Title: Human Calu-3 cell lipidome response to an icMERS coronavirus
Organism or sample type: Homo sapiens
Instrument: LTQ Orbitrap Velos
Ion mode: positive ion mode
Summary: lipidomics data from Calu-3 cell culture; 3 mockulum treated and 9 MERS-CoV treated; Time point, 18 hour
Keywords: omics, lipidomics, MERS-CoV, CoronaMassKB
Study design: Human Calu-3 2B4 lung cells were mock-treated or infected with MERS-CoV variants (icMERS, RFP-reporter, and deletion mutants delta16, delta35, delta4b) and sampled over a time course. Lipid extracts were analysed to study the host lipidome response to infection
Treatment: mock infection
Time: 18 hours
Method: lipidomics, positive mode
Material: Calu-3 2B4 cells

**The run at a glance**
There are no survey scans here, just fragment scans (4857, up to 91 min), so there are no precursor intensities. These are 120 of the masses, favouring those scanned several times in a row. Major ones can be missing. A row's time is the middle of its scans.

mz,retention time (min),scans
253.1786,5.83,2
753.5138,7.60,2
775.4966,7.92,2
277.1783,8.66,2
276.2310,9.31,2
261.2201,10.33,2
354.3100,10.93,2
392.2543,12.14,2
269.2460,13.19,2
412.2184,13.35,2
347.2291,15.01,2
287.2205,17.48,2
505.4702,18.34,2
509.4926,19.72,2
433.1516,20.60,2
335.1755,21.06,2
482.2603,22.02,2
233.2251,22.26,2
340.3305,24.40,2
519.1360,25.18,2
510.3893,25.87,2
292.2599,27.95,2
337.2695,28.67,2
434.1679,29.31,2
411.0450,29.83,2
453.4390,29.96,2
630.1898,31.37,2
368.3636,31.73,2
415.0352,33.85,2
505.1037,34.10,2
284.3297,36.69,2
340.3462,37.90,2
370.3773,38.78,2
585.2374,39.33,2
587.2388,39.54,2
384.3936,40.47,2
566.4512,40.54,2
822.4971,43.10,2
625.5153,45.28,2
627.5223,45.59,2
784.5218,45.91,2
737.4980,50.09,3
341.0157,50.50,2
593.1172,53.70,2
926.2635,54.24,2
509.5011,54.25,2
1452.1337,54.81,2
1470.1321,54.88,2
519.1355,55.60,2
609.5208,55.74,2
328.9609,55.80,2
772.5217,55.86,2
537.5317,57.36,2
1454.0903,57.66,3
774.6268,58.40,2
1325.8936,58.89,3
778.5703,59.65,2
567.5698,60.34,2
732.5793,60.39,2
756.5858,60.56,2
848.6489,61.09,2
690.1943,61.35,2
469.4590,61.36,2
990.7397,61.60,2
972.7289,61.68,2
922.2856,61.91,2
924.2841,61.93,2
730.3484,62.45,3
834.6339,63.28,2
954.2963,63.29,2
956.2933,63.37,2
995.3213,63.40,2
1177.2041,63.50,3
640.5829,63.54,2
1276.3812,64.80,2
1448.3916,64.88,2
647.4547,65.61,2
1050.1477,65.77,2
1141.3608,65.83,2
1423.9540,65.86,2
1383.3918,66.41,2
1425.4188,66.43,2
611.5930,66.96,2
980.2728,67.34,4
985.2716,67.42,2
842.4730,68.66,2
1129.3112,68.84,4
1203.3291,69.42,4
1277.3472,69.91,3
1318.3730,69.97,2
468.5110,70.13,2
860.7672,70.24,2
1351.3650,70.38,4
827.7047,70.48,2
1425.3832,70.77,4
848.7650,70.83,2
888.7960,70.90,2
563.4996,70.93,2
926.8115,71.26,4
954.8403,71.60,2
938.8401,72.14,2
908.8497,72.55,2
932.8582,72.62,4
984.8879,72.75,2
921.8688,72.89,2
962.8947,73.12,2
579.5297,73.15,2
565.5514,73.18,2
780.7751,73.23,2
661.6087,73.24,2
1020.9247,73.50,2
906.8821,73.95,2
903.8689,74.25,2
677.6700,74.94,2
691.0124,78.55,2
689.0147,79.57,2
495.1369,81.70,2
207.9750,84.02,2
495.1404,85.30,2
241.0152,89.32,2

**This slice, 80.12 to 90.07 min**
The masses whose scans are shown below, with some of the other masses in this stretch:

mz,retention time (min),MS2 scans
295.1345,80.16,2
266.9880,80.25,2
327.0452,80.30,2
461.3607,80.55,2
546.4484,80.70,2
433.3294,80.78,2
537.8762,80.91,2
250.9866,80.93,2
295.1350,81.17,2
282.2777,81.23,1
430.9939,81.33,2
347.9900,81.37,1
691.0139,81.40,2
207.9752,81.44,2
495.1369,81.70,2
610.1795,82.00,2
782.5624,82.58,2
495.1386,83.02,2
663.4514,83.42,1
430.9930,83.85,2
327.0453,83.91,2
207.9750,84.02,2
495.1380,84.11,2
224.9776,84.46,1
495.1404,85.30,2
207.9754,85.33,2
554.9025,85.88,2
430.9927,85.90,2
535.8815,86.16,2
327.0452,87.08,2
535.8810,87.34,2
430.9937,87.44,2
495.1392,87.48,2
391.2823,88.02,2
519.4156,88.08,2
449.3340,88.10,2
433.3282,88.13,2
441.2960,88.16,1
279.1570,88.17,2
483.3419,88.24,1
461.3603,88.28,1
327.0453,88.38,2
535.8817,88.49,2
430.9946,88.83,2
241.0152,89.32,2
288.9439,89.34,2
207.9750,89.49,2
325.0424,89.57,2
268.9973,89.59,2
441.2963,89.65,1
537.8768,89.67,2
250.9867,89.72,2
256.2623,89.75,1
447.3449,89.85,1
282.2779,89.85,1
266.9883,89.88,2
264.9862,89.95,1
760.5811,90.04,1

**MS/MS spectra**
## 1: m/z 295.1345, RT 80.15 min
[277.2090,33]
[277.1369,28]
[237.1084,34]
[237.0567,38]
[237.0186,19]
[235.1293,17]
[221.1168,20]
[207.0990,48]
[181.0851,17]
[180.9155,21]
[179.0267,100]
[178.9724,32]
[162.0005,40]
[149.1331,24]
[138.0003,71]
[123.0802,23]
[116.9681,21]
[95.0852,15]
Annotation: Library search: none. No formula scored well. Low-mass fragments fit 123.0802 C8H11O+, 95.0852 C7H11+.

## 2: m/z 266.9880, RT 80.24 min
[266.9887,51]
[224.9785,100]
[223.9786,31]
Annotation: Reads as inorganic or metal-containing ion.

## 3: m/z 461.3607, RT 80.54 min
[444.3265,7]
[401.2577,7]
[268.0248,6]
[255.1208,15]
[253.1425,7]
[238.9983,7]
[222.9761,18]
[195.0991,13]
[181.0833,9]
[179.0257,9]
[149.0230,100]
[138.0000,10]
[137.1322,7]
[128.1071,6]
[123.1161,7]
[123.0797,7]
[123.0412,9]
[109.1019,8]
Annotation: Ion formula probably C29H49O4+.
Candidates for C29H48O4 [M+H]+, with the chance of each:
  1-O-decyl 2-O-undecyl benzene-1,2-dicarboxylate, CCCCCCCCCCCOC(=O)c1ccccc1C(=O)OCCCCCCCCCC: 11%
  2-henicosoxycarbonylbenzoic acid, CCCCCCCCCCCCCCCCCCCCCOC(=O)c1ccccc1C(=O)O: 4%
  none of these: 85%
Annotated peaks:
  253.1425: C14H21O4+
  149.0230: C8H5O3+
  137.1322: C10H17+
  123.1161: C9H15+
  123.0797: C8H11O+
  109.1019: C8H13+

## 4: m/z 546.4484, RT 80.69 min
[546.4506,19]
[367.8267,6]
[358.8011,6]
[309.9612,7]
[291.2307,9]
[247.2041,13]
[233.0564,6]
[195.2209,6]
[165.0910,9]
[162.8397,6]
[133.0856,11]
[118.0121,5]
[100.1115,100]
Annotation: Ion formula probably C34H60NO4+. This scan alone may not settle the call.
Annotated peaks:
  546.4506: precursor
  291.2307: C19H31O2+
  247.2041: C17H27O+
  165.0910: C10H13O2+
  100.1115: C6H14N+

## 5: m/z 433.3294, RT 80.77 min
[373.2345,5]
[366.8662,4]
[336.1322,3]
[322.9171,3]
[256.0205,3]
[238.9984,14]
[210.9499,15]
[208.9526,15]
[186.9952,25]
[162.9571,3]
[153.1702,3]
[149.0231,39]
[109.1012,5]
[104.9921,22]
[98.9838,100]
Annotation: Ion formula probably C27H45O4+. This scan alone may not settle the call. Much of the strong signal is not assigned to this ion.

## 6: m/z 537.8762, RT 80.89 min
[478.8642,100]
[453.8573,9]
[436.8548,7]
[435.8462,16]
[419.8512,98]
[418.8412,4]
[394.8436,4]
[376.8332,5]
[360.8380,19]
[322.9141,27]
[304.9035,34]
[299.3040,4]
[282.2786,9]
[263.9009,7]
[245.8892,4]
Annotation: Reads as inorganic or metal-containing ion.

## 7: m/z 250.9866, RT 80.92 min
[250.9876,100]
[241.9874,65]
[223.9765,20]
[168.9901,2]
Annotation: Reads as inorganic or metal-containing ion.

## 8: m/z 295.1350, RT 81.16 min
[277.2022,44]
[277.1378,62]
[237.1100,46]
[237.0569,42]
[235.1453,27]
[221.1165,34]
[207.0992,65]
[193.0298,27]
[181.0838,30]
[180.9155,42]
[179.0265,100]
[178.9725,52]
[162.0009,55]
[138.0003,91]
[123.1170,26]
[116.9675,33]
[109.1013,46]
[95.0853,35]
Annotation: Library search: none. No formula scored well. Low-mass fragments fit 123.1170 C9H15+, 109.1013 C8H13+, 95.0853 C7H11+.

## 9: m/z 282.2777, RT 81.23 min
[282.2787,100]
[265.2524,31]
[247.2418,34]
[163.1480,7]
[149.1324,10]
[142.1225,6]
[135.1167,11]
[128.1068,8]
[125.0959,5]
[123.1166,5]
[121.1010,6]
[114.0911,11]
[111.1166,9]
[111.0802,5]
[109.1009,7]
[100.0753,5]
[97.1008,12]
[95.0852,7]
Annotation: Lipid FA 18:1 amide (C18H35NO, [M+H]+), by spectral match. The chain is known only by its carbons and double bonds. (fatty acid amide).
Annotated peaks:
  282.2787: precursor
  265.2524: C18H33O+ (NH3 lost)
  247.2418: C18H31+ (H2O + NH3 lost)
  149.1324: C11H17+
  142.1225: C8H16NO+
  135.1167: C10H15+
  128.1068: C7H14NO+
  125.0959: C8H13O+
  123.1166: C9H15+
  121.1010: C9H13+
  114.0911: C6H12NO+
  111.1166: C8H15+
  111.0802: C7H11O+
  109.1009: C8H13+
  100.0753: C5H10NO+
  97.1008: C7H13+
  95.0852: C7H11+

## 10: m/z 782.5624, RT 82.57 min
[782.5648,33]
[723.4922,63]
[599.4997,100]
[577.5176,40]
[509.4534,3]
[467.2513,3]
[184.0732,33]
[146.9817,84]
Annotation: Lipid PC 34:1 (C42H82NO8P, [M+Na]+); chains and positions are not fixed.
Annotated peaks:
  782.5648: precursor
  723.4922: C39H73NaO8P+ (C3H9N lost)
  599.4997: C37H68NaO4+
  146.9817: C2H5NaO4P+

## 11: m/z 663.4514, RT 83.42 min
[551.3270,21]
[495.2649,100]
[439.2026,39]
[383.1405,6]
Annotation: Neutral formula C42H63O4P ([M+H]+); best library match Tris(2,4-di-tert-butylphenyl)phosphate, SMILES CC(C)(C)c1ccc(OP(=O)(Oc2ccc(C(C)(C)C)cc2C(C)(C)C)Oc2ccc(C(C)(C)C)cc2C(C)(C)C)c(C(C)(C)C)c1. (Organic phosphoric acids and derivatives).
Annotated peaks:
  551.3270: C34H48O4P+
  495.2649: C30H40O4P+
  439.2026: C26H32O4P+
  383.1405: C22H24O4P+

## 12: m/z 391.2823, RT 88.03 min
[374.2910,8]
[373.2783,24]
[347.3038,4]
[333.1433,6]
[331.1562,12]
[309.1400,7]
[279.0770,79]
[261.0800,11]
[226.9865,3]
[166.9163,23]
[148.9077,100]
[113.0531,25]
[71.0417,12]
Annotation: Ion formula probably C24H39O4+. Much of the strong signal is not assigned to this ion.

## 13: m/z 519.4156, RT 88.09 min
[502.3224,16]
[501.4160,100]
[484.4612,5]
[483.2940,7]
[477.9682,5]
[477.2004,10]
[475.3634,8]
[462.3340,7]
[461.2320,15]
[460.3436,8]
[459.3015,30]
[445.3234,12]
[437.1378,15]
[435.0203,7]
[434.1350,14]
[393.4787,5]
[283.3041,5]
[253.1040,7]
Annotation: Ion formula probably C31H55N2O4+. This scan alone may not settle the call. Much of the strong signal is not assigned to this ion.

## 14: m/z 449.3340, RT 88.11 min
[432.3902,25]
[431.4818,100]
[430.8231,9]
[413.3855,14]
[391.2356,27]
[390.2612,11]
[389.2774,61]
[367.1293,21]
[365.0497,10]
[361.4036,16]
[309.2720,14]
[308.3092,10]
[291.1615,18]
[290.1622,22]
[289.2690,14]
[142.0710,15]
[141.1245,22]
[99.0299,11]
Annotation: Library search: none. No formula scored well. Mass differences fit C3H9N to 390.2612.

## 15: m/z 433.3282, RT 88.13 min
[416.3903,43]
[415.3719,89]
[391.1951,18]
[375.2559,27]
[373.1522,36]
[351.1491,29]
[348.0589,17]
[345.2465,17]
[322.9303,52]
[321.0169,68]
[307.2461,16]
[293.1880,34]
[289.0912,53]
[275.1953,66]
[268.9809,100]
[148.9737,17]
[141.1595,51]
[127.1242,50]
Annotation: Ion formula probably C27H45O4+. This scan alone may not settle the call. Much of the strong signal is not assigned to this ion.

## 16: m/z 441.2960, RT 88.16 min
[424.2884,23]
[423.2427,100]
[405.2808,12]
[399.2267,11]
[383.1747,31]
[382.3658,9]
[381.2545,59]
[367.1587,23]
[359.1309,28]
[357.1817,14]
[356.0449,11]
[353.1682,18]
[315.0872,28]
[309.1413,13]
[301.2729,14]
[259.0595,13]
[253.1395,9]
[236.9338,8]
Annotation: Ion formula probably C26H42NaO4+. Another ion of the same compound would help confirm this.

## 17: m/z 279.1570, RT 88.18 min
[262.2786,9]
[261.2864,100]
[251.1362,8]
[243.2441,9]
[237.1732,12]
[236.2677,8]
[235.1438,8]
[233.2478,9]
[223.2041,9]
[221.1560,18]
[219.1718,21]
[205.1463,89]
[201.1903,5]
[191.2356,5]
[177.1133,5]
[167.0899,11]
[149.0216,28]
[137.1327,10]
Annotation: Ion formula probably C16H23O4+. This scan alone may not settle the call. Much of the strong signal is not assigned to this ion.

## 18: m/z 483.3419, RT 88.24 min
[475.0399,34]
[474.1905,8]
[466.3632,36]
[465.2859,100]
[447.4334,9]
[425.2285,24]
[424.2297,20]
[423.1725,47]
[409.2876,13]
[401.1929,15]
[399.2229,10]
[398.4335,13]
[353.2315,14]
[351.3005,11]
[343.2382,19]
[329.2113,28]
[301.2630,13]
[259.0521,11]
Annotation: The ion is C29H48NaO4+. This scan alone may not settle the call.

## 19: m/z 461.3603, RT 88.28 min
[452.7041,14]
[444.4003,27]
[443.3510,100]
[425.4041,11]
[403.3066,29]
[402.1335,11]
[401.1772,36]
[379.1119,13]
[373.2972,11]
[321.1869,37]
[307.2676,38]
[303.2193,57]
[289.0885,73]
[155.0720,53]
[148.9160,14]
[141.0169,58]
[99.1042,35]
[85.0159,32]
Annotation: Ion formula probably C29H49O4+. Much of the strong signal is not assigned to this ion.

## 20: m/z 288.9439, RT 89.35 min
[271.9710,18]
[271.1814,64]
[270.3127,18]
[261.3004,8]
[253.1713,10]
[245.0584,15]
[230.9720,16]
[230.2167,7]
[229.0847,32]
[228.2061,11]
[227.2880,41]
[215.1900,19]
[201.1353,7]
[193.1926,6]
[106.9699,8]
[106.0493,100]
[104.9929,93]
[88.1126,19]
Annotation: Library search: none. No formula scored well. Low-mass fragments fit 88.1126 C5H14N+.

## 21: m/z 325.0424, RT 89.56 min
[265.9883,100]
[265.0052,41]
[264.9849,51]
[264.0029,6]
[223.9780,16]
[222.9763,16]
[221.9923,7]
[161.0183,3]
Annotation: Reads as calcium adduct ion (CaC16H15NO2S+).

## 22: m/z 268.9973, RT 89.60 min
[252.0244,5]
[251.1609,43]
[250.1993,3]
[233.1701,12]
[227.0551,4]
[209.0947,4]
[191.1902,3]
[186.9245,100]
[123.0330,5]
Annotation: Reads as salt cluster ion (C6H9O6Na4+). This scan alone may not settle the call.

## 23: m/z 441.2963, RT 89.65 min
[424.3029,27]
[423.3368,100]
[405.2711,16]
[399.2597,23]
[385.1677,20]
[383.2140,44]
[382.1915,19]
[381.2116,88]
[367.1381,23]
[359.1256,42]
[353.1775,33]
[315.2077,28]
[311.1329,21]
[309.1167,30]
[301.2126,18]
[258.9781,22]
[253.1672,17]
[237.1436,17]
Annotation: Ion formula probably C26H42NaO4+. Another ion of the same compound would help confirm this.

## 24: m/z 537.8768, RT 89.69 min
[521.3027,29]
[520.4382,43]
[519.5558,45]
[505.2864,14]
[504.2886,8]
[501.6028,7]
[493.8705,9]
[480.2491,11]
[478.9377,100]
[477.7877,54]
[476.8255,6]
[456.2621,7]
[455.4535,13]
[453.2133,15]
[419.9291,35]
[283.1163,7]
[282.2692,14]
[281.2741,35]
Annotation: Reads as inorganic or metal-containing ion. This scan alone may not settle the call.

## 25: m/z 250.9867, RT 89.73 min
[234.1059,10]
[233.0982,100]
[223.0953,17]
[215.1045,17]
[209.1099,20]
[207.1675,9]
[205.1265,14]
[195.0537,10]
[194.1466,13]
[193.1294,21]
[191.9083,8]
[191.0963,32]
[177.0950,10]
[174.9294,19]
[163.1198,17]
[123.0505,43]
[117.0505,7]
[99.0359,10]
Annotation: Reads as inorganic or metal-containing ion. This scan alone may not settle the call.

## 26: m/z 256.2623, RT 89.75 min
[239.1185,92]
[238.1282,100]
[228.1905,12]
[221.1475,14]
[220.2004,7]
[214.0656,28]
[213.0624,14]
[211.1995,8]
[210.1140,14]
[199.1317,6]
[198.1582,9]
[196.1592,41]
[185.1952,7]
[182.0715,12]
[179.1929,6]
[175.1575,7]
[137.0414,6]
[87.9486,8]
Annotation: Ion formula probably C16H34NO+. Much of the strong signal is not assigned to this ion.

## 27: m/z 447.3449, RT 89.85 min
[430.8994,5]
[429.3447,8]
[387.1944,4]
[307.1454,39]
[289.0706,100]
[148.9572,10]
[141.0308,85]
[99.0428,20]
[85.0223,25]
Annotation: Ion formula probably C28H47O4+. This scan alone may not settle the call. Much of the strong signal is not assigned to this ion.

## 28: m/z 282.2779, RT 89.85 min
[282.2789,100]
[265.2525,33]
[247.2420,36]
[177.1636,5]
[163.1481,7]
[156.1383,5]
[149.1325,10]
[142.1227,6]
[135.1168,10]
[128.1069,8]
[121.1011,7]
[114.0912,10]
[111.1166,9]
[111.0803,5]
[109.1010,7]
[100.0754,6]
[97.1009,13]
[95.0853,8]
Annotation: Tentatively the lipid FA 18:1 amide (C18H35NO, [M+H]+).
Annotated peaks:
  282.2789: precursor
  265.2525: C18H33O+ (NH3 lost)
  247.2420: C18H31+ (H2O + NH3 lost)
  156.1383: C9H18NO+
  149.1325: C11H17+
  142.1227: C8H16NO+
  135.1168: C10H15+
  128.1069: C7H14NO+
  121.1011: C9H13+
  114.0912: C6H12NO+
  111.1166: C8H15+
  111.0803: C7H11O+
  109.1010: C8H13+
  100.0754: C5H10NO+
  97.1009: C7H13+
  95.0853: C7H11+

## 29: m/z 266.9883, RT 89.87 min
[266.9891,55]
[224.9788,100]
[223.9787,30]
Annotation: Reads as inorganic or metal-containing ion.

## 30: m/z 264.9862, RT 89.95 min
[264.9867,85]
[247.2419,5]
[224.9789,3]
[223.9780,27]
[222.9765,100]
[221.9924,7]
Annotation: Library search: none. Ranked ion formulas (unconfirmed): C4H11O9P2+, score 0.17. Mass differences fit C2H2O to 222.9765.

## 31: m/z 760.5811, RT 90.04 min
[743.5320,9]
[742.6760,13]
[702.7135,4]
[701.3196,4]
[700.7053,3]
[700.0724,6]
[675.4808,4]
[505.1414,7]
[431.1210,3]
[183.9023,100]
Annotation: Ion formula probably C42H83NO8P+. Much of the strong signal is not assigned to this ion.

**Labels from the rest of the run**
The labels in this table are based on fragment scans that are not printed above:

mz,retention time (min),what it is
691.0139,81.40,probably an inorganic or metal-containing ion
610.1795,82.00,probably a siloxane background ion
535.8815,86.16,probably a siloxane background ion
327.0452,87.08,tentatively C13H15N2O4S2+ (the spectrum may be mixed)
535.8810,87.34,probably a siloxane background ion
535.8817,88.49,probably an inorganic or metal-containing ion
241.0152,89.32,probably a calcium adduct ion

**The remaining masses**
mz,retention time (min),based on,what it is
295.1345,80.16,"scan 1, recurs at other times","unassigned (perhaps background, or a peak's tail)"
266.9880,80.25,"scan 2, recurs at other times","probably an inorganic or metal-containing ion (perhaps background, or a peak's tail)"
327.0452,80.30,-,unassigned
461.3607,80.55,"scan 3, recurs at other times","tentatively C29H49O4+ (perhaps background, or a peak's tail)"
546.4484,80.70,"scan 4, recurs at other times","tentatively C34H60NO4+ (perhaps background, or a peak's tail)"
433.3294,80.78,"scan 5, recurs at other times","tentatively C27H45O4+ (the spectrum may be mixed) (perhaps background, or a peak's tail)"
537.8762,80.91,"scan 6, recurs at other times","probably an inorganic or metal-containing ion (perhaps background, or a peak's tail)"
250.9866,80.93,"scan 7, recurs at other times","probably an inorganic or metal-containing ion (perhaps background, or a peak's tail)"
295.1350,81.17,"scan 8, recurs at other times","unassigned (perhaps background, or a peak's tail)"
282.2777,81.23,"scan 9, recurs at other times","putatively FA 18:1 amide, C18H35NO [M+H]+, usually a lab contaminant (perhaps background, or a peak's tail)"
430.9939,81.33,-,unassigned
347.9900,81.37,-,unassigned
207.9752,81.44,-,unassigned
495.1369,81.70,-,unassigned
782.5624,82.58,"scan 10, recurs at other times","PC 34:1, C42H82NO8P [M+Na]+ (perhaps background, or a peak's tail)"
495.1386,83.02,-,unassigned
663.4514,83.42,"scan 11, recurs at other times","putatively Tris(2,4-di-tert-butylphenyl)phosphate, C42H63O4P [M+H]+, usually a lab contaminant (perhaps background, or a peak's tail)"
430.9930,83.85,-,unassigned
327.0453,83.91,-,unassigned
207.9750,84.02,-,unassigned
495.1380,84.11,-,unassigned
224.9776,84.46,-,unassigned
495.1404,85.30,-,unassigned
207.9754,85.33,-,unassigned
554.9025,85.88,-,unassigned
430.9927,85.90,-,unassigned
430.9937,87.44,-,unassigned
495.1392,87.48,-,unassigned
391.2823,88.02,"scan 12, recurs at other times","tentatively C24H39O4+ (the spectrum may be mixed) (perhaps background, or a peak's tail)"
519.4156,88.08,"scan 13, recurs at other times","tentatively C31H55N2O4+ (the spectrum may be mixed) (perhaps background, or a peak's tail)"
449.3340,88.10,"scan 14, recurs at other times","unassigned (perhaps background, or a peak's tail)"
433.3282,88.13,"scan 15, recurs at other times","tentatively C27H45O4+ (the spectrum may be mixed) (perhaps background, or a peak's tail)"
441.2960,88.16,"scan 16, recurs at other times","tentatively C26H42NaO4+ (perhaps background, or a peak's tail)"
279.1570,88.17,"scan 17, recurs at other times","tentatively C16H23O4+ (the spectrum may be mixed) (perhaps background, or a peak's tail)"
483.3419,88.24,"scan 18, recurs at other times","probably C29H48NaO4+ (perhaps background, or a peak's tail)"
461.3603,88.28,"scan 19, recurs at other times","tentatively C29H49O4+ (the spectrum may be mixed) (perhaps background, or a peak's tail)"
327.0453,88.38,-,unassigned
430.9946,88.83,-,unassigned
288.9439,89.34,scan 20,unassigned
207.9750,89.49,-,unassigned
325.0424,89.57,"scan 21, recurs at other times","probably a calcium adduct ion (perhaps background, or a peak's tail)"
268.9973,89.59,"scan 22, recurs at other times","probably a salt cluster ion (perhaps background, or a peak's tail)"
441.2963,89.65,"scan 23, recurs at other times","tentatively C26H42NaO4+ (perhaps background, or a peak's tail)"
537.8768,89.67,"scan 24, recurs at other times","probably an inorganic or metal-containing ion (perhaps background, or a peak's tail)"
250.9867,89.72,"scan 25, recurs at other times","probably an inorganic or metal-containing ion (perhaps background, or a peak's tail)"
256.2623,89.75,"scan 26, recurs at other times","tentatively C16H34NO+ (the spectrum may be mixed) (perhaps background, or a peak's tail)"
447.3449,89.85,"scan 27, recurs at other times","tentatively C28H47O4+ (the spectrum may be mixed) (perhaps background, or a peak's tail)"
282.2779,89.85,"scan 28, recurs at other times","tentatively FA 18:1 amide, C18H35NO [M+H]+, usually a lab contaminant (perhaps background, or a peak's tail)"
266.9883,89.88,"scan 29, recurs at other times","probably an inorganic or metal-containing ion (perhaps background, or a peak's tail)"
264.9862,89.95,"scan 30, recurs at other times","unassigned (perhaps background, or a peak's tail)"
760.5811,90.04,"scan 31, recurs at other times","tentatively C42H83NO8P+ (the spectrum may be mixed) (perhaps background, or a peak's tail)"